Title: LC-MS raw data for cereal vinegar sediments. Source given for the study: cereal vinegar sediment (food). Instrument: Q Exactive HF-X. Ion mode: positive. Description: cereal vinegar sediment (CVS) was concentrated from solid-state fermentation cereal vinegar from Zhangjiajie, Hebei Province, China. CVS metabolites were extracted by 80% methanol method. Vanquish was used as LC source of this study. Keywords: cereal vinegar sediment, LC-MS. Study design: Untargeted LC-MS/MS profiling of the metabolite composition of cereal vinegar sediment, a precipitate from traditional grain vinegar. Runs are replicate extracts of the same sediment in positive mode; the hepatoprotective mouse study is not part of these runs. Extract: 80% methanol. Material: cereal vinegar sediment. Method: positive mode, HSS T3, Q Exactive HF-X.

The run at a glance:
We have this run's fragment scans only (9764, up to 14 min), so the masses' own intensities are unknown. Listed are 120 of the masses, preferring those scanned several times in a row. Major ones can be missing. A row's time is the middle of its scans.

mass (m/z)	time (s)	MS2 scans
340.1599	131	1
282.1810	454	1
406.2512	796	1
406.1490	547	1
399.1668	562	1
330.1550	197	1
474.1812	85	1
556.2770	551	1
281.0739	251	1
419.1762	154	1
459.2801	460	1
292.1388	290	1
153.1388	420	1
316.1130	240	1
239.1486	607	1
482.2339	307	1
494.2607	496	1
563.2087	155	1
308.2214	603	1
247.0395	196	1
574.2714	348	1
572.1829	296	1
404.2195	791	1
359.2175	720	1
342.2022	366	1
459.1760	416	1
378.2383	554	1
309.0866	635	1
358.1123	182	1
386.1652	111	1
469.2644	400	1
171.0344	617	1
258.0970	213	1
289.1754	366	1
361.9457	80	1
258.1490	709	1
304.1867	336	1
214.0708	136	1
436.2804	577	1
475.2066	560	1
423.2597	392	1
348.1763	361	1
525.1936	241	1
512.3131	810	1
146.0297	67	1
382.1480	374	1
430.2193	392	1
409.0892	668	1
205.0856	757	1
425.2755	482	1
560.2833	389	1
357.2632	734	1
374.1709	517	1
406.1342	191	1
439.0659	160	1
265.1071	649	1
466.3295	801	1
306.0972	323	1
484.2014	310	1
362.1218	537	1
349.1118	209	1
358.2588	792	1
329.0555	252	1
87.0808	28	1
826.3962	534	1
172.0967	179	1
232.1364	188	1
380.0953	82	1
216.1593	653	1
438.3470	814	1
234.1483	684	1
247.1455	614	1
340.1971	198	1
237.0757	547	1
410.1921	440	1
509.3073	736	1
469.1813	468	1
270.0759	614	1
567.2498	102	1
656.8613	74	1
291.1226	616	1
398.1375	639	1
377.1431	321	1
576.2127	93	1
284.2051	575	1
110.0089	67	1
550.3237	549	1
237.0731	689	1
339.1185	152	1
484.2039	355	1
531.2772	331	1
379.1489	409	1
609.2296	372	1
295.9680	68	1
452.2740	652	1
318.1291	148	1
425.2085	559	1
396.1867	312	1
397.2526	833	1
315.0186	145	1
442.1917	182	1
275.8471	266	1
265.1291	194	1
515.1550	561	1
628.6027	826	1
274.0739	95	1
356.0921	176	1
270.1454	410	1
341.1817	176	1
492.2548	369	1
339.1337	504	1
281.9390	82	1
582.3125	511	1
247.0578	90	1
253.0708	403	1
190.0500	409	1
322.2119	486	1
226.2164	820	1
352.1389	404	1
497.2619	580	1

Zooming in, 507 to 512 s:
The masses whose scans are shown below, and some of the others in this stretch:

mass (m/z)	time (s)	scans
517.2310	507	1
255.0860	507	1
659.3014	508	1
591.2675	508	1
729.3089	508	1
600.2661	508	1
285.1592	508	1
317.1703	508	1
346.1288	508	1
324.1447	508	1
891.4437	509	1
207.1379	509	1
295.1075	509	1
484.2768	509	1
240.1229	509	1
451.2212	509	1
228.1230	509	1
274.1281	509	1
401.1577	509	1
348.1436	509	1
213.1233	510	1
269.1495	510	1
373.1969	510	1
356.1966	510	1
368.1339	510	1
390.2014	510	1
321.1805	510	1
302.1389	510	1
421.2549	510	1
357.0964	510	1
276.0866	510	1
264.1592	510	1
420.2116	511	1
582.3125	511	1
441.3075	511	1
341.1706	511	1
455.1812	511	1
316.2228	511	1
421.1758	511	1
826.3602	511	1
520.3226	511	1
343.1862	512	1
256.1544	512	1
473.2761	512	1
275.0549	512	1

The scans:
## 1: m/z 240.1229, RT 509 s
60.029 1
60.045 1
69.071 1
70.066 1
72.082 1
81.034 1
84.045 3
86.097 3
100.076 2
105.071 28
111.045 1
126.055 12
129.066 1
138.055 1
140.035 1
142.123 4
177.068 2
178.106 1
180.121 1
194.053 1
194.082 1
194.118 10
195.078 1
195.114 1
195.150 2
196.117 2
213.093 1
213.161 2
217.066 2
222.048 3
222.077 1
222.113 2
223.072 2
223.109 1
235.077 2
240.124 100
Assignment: The ion is C12H18NO4+.
Fragment ions:
69.071 C5H9+ (C7H9NO4 lost)
70.066 C4H8N+ (C8H10O4 lost)
81.034 C5H5O+ (C7H13NO3 lost)
84.045 C4H6NO+ (C8H12O3 lost)
86.097 C5H12N+ (C7H6O4 lost)
100.076 C5H10NO+ (C7H8O3 lost)
105.071 C8H9+ (C4H9NO4 lost)
126.055 C6H8NO2+ (C6H10O2 lost)
140.035 C6H6NO3+ (C6H12O lost)
142.123 C8H16NO+ (C4H2O3 lost)
194.082 C10H12NO3+ (C2H6O lost)
194.118 C11H16NO2+ (CH2O2 lost)
222.113 C12H16NO3+ (H2O lost)
240.124 C12H18NO4+ (precursor)

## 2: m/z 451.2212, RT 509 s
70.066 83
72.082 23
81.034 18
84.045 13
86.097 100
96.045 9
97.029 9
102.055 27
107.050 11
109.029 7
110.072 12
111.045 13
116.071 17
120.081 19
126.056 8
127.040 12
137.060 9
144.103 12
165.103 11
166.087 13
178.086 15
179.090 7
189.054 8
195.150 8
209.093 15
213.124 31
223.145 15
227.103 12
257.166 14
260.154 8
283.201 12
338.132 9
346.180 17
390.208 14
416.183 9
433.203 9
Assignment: Fragments with one fitting formula: 166.087 C9H12NO2+, 165.103 C9H13N2O+, 144.103 C7H14NO2+, 137.060 C8H9O2+, 127.040 C6H7O3+, 126.056 C6H8NO2+, 120.081 C8H10N+, 116.071 C5H10NO2+, 111.045 C6H7O2+, 110.072 C5H8N3+, 109.029 C6H5O2+, 107.050 C7H7O+, 102.055 C4H8NO2+, 97.029 C5H5O2+, 96.045 C5H6NO+, 86.097 C5H12N+, 84.045 C4H6NO+, 81.034 C5H5O+, 72.082 C4H10N+, 70.066 C4H8N+.

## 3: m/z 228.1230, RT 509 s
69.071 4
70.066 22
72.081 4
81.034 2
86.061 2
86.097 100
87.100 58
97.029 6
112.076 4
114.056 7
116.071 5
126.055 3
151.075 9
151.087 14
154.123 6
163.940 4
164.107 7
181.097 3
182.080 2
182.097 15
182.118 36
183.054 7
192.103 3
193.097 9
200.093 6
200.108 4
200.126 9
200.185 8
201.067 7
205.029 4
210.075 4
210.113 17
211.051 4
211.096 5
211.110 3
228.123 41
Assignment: Ion C11H18NO4+, likely [M+H]+ of C11H17NO4; structure open. Likely class: Carboxylic acids and derivatives.
Fragment ions:
70.066 C4H8N+ (C7H10O4 lost)
86.097 C5H12N+ (C6H6O4 lost)
97.029 C5H5O2+ (C6H13NO2 lost)
112.076 C6H10NO+ (C5H8O3 lost)
114.056 C5H8NO2+ (C6H10O2 lost)
116.071 C5H10NO2+ (C6H8O2 lost)
151.075 C9H11O2+ (C2H7NO2 lost)
154.123 C9H16NO+ (C2H2O3 lost)
164.107 C10H14NO+ (CH2O2 + H2O lost)
182.118 C10H16NO2+ (CH2O2 lost)
200.093 C9H14NO4+ (C2H4 lost)
210.113 C11H16NO3+ (H2O lost)
211.096 C11H15O4+ (NH3 lost)
228.123 C11H18NO4+ (precursor)

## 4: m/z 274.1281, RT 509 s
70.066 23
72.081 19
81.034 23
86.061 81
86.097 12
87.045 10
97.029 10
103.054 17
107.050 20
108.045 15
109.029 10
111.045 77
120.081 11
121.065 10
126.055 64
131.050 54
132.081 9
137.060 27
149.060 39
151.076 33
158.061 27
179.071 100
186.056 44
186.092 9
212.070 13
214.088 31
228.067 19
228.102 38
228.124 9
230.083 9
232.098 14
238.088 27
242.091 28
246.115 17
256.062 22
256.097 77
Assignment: The ion is C12H20NO6+.
Fragment ions:
70.066 C4H8N+
72.081 C4H10N+
81.034 C5H5O+ (C7H15NO5 lost)
86.061 C4H8NO+ (C8H12O5 lost)
86.097 C5H12N+ (C7H8O6 lost)
87.045 C4H7O2+ (C8H13NO4 lost)
97.029 C5H5O2+ (C7H15NO4 lost)
103.054 C8H7+
107.050 C7H7O+ (C5H13NO5 lost)
108.045 C6H6NO+ (C6H14O5 lost)
109.029 C6H5O2+ (C6H15NO4 lost)
111.045 C6H7O2+ (C6H13NO4 lost)
120.081 C8H10N+ (C4H10O6 lost)
121.065 C8H9O+ (C4H11NO5 lost)
126.055 C6H8NO2+ (C6H12O4 lost)
131.050 C9H7O+
132.081 C9H10N+
137.060 C8H9O2+ (C4H11NO4 lost)
149.060 C9H9O2+
151.076 C9H11O2+ (C3H9NO4 lost)
158.061 C10H8NO+
179.071 C10H11O3+
186.056 C11H8NO2+
228.124 C11H18NO4+ (CH2O2 lost)

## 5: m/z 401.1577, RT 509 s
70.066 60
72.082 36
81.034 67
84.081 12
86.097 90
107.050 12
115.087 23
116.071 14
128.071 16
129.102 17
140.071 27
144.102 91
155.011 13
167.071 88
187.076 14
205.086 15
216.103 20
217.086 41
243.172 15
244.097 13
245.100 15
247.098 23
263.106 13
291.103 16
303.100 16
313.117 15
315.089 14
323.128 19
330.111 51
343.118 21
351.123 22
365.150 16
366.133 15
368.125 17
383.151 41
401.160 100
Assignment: Fragments with one fitting formula: 144.102 C7H14NO2+, 140.071 C7H10NO2+, 129.102 C6H13N2O+, 128.071 C6H10NO2+, 116.071 C5H10NO2+, 115.087 C5H11N2O+, 107.050 C7H7O+, 86.097 C5H12N+, 84.081 C5H10N+, 81.034 C5H5O+, 70.066 C4H8N+.

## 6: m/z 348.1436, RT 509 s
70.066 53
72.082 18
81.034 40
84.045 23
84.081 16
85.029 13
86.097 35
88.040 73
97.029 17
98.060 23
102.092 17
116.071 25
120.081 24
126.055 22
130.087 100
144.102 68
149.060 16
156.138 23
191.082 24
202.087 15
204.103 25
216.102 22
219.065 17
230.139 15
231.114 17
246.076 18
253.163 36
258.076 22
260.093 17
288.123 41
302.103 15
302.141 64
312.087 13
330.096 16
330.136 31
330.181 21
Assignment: Ion C18H22NO6+, likely [M+H]+ of C18H21NO6; structure open.
Fragment ions:
70.066 C4H8N+
72.082 C4H10N+
81.034 C5H5O+
84.045 C4H6NO+
84.081 C5H10N+
85.029 C4H5O2+
86.097 C5H12N+
88.040 C3H6NO2+
97.029 C5H5O2+
98.060 C5H8NO+
102.092 C5H12NO+
116.071 C5H10NO2+
120.081 C8H10N+
126.055 C6H8NO2+
130.087 C6H12NO2+
144.102 C7H14NO2+
149.060 C9H9O2+ (C9H13NO4 lost)
202.087 C12H12NO2+ (C6H10O4 lost)
204.103 C12H14NO2+ (C6H8O4 lost)
216.102 C13H14NO2+ (C5H8O4 lost)
219.065 C12H11O4+ (C6H11NO2 lost)
260.093 C14H14NO4+ (C4H8O2 lost)
302.103 C16H16NO5+ (C2H6O lost)
302.141 C17H20NO4+ (CH2O2 lost)
330.136 C18H20NO5+ (H2O lost)

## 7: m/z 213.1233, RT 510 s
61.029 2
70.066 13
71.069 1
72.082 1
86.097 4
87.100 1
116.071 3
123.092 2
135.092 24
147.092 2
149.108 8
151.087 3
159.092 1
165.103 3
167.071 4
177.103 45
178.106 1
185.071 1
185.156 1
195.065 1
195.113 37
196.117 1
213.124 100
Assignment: The ion is C10H17N2O3+. May be an in-source fragment.
Fragment ions:
61.029 C2H5O2+ (C8H12N2O lost)
70.066 C4H8N+ (C6H9NO3 lost)
86.097 C5H12N+ (C5H5NO3 lost)
116.071 C5H10NO2+ (C5H7NO lost)
123.092 C7H11N2+ (C3H6O3 lost)
135.092 C8H11N2+ (C2H6O3 lost)
147.092 C9H11N2+
149.108 C9H13N2+ (CH2O2 + H2O lost)
151.087 C8H11N2O+ (C2H6O2 lost)
165.103 C9H13N2O+ (CH4O2 lost)
167.071 C9H11O3+ (CH6N2 lost)
177.103 C10H13N2O+ (2 H2O lost)
195.113 C10H15N2O2+ (H2O lost)
213.124 C10H17N2O3+ (precursor)

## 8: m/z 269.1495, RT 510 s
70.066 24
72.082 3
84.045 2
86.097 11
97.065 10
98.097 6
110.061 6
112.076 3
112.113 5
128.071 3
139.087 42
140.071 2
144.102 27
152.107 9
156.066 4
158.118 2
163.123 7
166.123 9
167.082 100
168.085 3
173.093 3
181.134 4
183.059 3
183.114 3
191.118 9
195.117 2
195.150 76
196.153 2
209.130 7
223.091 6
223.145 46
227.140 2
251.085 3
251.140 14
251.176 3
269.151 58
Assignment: Ion C13H21N2O4+, likely [M+H]+ of C13H20N2O4; structure open.
Fragment ions:
70.066 C4H8N+ (C9H13NO4 lost)
86.097 C5H12N+ (C8H9NO4 lost)
97.065 C6H9O+ (C7H12N2O3 lost)
98.097 C6H12N+ (C7H9NO4 lost)
110.061 C6H8NO+ (C7H13NO3 lost)
112.113 C7H14N+ (C6H7NO4 lost)
139.087 C7H11N2O+ (C6H10O3 lost)
144.102 C7H14NO2+ (C6H7NO2 lost)
152.107 C9H14NO+ (C4H7NO3 lost)
156.066 C7H10NO3+ (C6H11NO lost)
163.123 C10H15N2+ (C3H6O4 lost)
166.123 C10H16NO+ (C3H5NO3 lost)
167.082 C8H11N2O2+ (C5H10O2 lost)
191.118 C11H15N2O+ (C2H6O3 lost)
195.150 C11H19N2O+ (C2H2O3 lost)
209.130 C11H17N2O2+ (C2H4O2 lost)
223.145 C12H19N2O2+ (CH2O2 lost)
251.140 C13H19N2O3+ (H2O lost)
269.151 C13H21N2O4+ (precursor)

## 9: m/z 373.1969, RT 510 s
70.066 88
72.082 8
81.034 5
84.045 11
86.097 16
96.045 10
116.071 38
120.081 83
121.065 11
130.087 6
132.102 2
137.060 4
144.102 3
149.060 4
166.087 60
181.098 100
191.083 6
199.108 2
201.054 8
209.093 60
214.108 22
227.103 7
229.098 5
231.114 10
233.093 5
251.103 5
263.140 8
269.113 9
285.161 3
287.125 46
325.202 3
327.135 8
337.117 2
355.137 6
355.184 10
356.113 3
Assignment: Best ion formula, uncertain: C17H29N2O7+.
Fragment ions:
70.066 C4H8N+
72.082 C4H10N+
81.034 C5H5O+
84.045 C4H6NO+
86.097 C5H12N+
96.045 C5H6NO+
116.071 C5H10NO2+
120.081 C8H10N+
121.065 C8H9O+
130.087 C6H12NO2+
166.087 C9H12NO2+
181.098 C9H13N2O2+ (C8H16O5 lost)
191.083 C10H11N2O2+
209.093 C10H13N2O3+ (C7H16O4 lost)
214.108 C10H16NO4+ (C7H13NO3 lost)
263.140 C14H19N2O3+
269.113 C12H17N2O5+ (C5H12O2 lost)
287.125 C12H19N2O6+ (C5H10O lost)

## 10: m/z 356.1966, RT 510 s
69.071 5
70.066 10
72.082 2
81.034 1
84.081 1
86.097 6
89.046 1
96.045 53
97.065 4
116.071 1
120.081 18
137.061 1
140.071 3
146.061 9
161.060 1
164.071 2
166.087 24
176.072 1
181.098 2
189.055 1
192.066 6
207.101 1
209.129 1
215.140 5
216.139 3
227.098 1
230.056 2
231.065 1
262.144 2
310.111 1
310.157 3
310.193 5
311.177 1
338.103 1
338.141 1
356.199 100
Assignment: Ion C20H26N3O3+, likely [M+H]+ of C20H25N3O3; structure open. Likely class: Carboxylic acids and derivatives.
Fragment ions:
69.071 C5H9+
70.066 C4H8N+
86.097 C5H12N+
96.045 C5H6NO+
97.065 C6H9O+
120.081 C8H10N+
140.071 C7H10NO2+
146.061 C9H8NO+
166.087 C9H12NO2+ (C11H14N2O lost)
192.066 C10H10NO3+ (C10H16N2 lost)
215.140 C10H19N2O3+ (C10H7N lost)
216.139 C14H18NO+ (C6H8N2O2 lost)
310.157 C18H20N3O2+ (C2H6O lost)
310.193 C19H24N3O+ (CH2O2 lost)
356.199 C20H26N3O3+ (precursor)

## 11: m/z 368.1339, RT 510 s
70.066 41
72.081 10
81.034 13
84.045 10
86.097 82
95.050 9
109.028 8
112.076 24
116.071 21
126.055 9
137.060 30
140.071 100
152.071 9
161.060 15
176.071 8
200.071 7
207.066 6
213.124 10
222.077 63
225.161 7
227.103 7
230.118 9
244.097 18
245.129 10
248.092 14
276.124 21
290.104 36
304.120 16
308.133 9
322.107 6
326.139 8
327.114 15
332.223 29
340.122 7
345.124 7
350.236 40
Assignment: Ion C17H22NO8+, likely [M+H]+ of C17H21NO8; structure open.
Fragment ions:
70.066 C4H8N+
72.081 C4H10N+
81.034 C5H5O+
84.045 C4H6NO+
86.097 C5H12N+
95.050 C6H7O+
109.028 C6H5O2+
112.076 C6H10NO+
116.071 C5H10NO2+
126.055 C6H8NO2+
137.060 C8H9O2+
140.071 C7H10NO2+
152.071 C8H10NO2+
161.060 C10H9O2+
176.071 C10H10NO2+ (C7H12O6 lost)
200.071 C12H10NO2+ (C5H12O6 lost)
207.066 C11H11O4+ (C6H11NO4 lost)
222.077 C11H12NO4+ (C6H10O4 lost)
230.118 C14H16NO2+ (C3H6O6 lost)
244.097 C14H14NO3+ (C3H8O5 lost)
276.124 C15H18NO4+ (C2H4O4 lost)
290.104 C15H16NO5+ (C2H6O3 lost)
304.120 C16H18NO5+ (CH2O2 + H2O lost)

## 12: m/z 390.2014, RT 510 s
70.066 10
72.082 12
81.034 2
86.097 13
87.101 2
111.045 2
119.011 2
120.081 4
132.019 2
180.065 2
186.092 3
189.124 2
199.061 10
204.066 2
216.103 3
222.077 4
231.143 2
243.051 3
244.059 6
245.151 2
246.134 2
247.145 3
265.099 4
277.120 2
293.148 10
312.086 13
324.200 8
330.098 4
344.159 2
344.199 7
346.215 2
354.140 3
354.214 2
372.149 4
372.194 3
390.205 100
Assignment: Neutral losses: H2O to 372.194, CH2O2 to 344.199. Fragments with one fitting formula: 120.081 C8H10N+, 111.045 C6H7O2+, 86.097 C5H12N+, 81.034 C5H5O+, 72.082 C4H10N+, 70.066 C4H8N+.

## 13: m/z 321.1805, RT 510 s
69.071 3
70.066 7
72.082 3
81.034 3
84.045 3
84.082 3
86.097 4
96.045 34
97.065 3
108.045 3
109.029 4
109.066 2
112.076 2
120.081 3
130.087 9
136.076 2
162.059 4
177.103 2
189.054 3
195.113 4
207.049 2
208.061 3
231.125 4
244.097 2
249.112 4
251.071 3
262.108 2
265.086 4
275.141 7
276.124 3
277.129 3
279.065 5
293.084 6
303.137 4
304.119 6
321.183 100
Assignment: Candidate ion formulas, none certain: C17H25N2O4+, score 0.45. Neutral losses: C2H6O to 275.141. Fragments with one fitting formula: 130.087 C6H12NO2+, 120.081 C8H10N+, 112.076 C6H10NO+, 109.066 C7H9O+, 109.029 C6H5O2+, 108.045 C6H6NO+, 97.065 C6H9O+, 96.045 C5H6NO+, 86.097 C5H12N+, 84.082 C5H10N+, 84.045 C4H6NO+, 81.034 C5H5O+, 72.082 C4H10N+, 70.066 C4H8N+, 69.071 C5H9+.

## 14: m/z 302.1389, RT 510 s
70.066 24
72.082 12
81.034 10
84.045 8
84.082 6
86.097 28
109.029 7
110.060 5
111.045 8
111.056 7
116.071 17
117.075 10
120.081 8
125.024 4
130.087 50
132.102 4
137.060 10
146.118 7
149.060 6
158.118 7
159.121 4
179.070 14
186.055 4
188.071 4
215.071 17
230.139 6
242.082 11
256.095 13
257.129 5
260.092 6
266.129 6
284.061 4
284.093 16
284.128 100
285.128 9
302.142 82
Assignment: The ion is C17H20NO4+.
Fragment ions:
70.066 C4H8N+
72.082 C4H10N+
81.034 C5H5O+
84.045 C4H6NO+
84.082 C5H10N+
86.097 C5H12N+
109.029 C6H5O2+ (C11H15NO2 lost)
110.060 C6H8NO+ (C11H12O3 lost)
111.045 C6H7O2+ (C11H13NO2 lost)
116.071 C5H10NO2+ (C12H10O2 lost)
120.081 C8H10N+ (C9H10O4 lost)
125.024 C6H5O3+ (C11H15NO lost)
130.087 C6H12NO2+ (C11H8O2 lost)
132.102 C6H14NO2+ (C11H6O2 lost)
137.060 C8H9O2+ (C9H11NO2 lost)
149.060 C9H9O2+ (C8H11NO2 lost)
179.070 C10H11O3+ (C7H9NO lost)
186.055 C11H8NO2+ (C6H12O2 lost)
188.071 C11H10NO2+ (C6H10O2 lost)
215.071 C13H11O3+ (C4H9NO lost)
242.082 C14H12NO3+ (C3H8O lost)
260.092 C14H14NO4+ (C3H6 lost)
302.142 C17H20NO4+ (precursor)

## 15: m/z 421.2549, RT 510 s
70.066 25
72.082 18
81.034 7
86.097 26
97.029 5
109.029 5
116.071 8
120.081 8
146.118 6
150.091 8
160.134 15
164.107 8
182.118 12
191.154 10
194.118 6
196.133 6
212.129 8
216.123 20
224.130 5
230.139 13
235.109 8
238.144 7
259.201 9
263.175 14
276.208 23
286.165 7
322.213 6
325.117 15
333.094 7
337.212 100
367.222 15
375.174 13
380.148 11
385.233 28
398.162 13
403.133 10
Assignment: Ion C19H37N2O8+, likely [M+H]+ of C19H36N2O8; structure open.

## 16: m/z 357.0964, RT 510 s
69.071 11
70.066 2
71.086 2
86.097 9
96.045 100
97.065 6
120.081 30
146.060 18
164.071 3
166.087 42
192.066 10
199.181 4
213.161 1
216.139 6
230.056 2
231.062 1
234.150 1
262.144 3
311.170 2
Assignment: Fragments with one fitting formula: 120.081 C8H10N+, 97.065 C6H9O+, 96.045 C5H6NO+, 86.097 C5H12N+, 69.071 C5H9+.

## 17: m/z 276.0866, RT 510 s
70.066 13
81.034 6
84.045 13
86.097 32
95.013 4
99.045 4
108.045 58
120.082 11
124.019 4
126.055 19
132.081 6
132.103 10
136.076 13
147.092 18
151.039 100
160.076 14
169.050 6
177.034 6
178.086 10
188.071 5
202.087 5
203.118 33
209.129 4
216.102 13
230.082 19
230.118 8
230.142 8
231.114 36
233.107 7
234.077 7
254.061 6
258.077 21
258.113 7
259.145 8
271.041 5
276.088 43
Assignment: The ion is C14H14NO5+.
Fragment ions:
70.066 C4H8N+
81.034 C5H5O+ (C9H9NO4 lost)
84.045 C4H6NO+ (C10H8O4 lost)
99.045 C5H7O2+ (C9H7NO3 lost)
108.045 C6H6NO+ (C8H8O4 lost)
120.082 C8H10N+ (C6H4O5 lost)
126.055 C6H8NO2+ (C8H6O3 lost)
132.081 C9H10N+ (C5H4O5 lost)
136.076 C8H10NO+ (C6H4O4 lost)
151.039 C8H7O3+ (C6H7NO2 lost)
160.076 C10H10NO+ (C4H4O4 lost)
169.050 C8H9O4+ (C6H5NO lost)
178.086 C10H12NO2+ (C4H2O3 lost)
188.071 C11H10NO2+ (C3H4O3 lost)
202.087 C12H12NO2+ (C2H2O3 lost)
230.082 C13H12NO3+ (CH2O2 lost)
234.077 C12H12NO4+ (C2H2O lost)
258.077 C14H12NO4+ (H2O lost)
276.088 C14H14NO5+ (precursor)

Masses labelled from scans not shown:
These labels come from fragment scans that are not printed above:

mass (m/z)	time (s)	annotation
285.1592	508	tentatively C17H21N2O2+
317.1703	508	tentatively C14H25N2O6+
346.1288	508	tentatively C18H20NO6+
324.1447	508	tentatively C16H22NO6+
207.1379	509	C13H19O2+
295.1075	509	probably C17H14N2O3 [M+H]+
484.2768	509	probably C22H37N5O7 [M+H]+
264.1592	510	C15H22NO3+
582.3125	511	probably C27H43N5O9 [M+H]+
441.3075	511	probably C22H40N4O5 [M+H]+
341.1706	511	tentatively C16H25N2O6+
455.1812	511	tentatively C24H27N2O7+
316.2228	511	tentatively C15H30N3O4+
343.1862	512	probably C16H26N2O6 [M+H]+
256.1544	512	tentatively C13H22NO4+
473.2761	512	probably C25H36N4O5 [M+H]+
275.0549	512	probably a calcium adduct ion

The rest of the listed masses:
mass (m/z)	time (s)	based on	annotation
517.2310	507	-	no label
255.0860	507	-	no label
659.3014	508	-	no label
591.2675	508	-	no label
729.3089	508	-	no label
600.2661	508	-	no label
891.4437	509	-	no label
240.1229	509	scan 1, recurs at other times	C12H18NO4+ (perhaps background, or a peak's tail)
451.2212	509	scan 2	no label
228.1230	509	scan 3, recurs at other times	probably C11H17NO4 [M+H]+ (perhaps background, or a peak's tail)
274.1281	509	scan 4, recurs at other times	C12H20NO6+ (perhaps background, or a peak's tail)
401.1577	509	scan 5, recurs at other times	no label (perhaps background, or a peak's tail)
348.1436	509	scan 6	probably C18H21NO6 [M+H]+
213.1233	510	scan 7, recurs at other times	C10H17N2O3+ (perhaps background, or a peak's tail)
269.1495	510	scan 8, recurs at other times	probably C13H20N2O4 [M+H]+ (perhaps background, or a peak's tail)
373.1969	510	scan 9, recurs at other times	tentatively C17H29N2O7+ (perhaps background, or a peak's tail)
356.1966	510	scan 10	probably C20H25N3O3 [M+H]+
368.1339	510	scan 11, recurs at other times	probably C17H21NO8 [M+H]+ (perhaps background, or a peak's tail)
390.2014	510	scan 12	no label
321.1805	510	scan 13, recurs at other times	no label (perhaps background, or a peak's tail)
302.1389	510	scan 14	C17H20NO4+
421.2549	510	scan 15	probably C19H36N2O8 [M+H]+
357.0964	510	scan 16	no label
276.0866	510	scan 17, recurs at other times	C14H14NO5+ (perhaps background, or a peak's tail)
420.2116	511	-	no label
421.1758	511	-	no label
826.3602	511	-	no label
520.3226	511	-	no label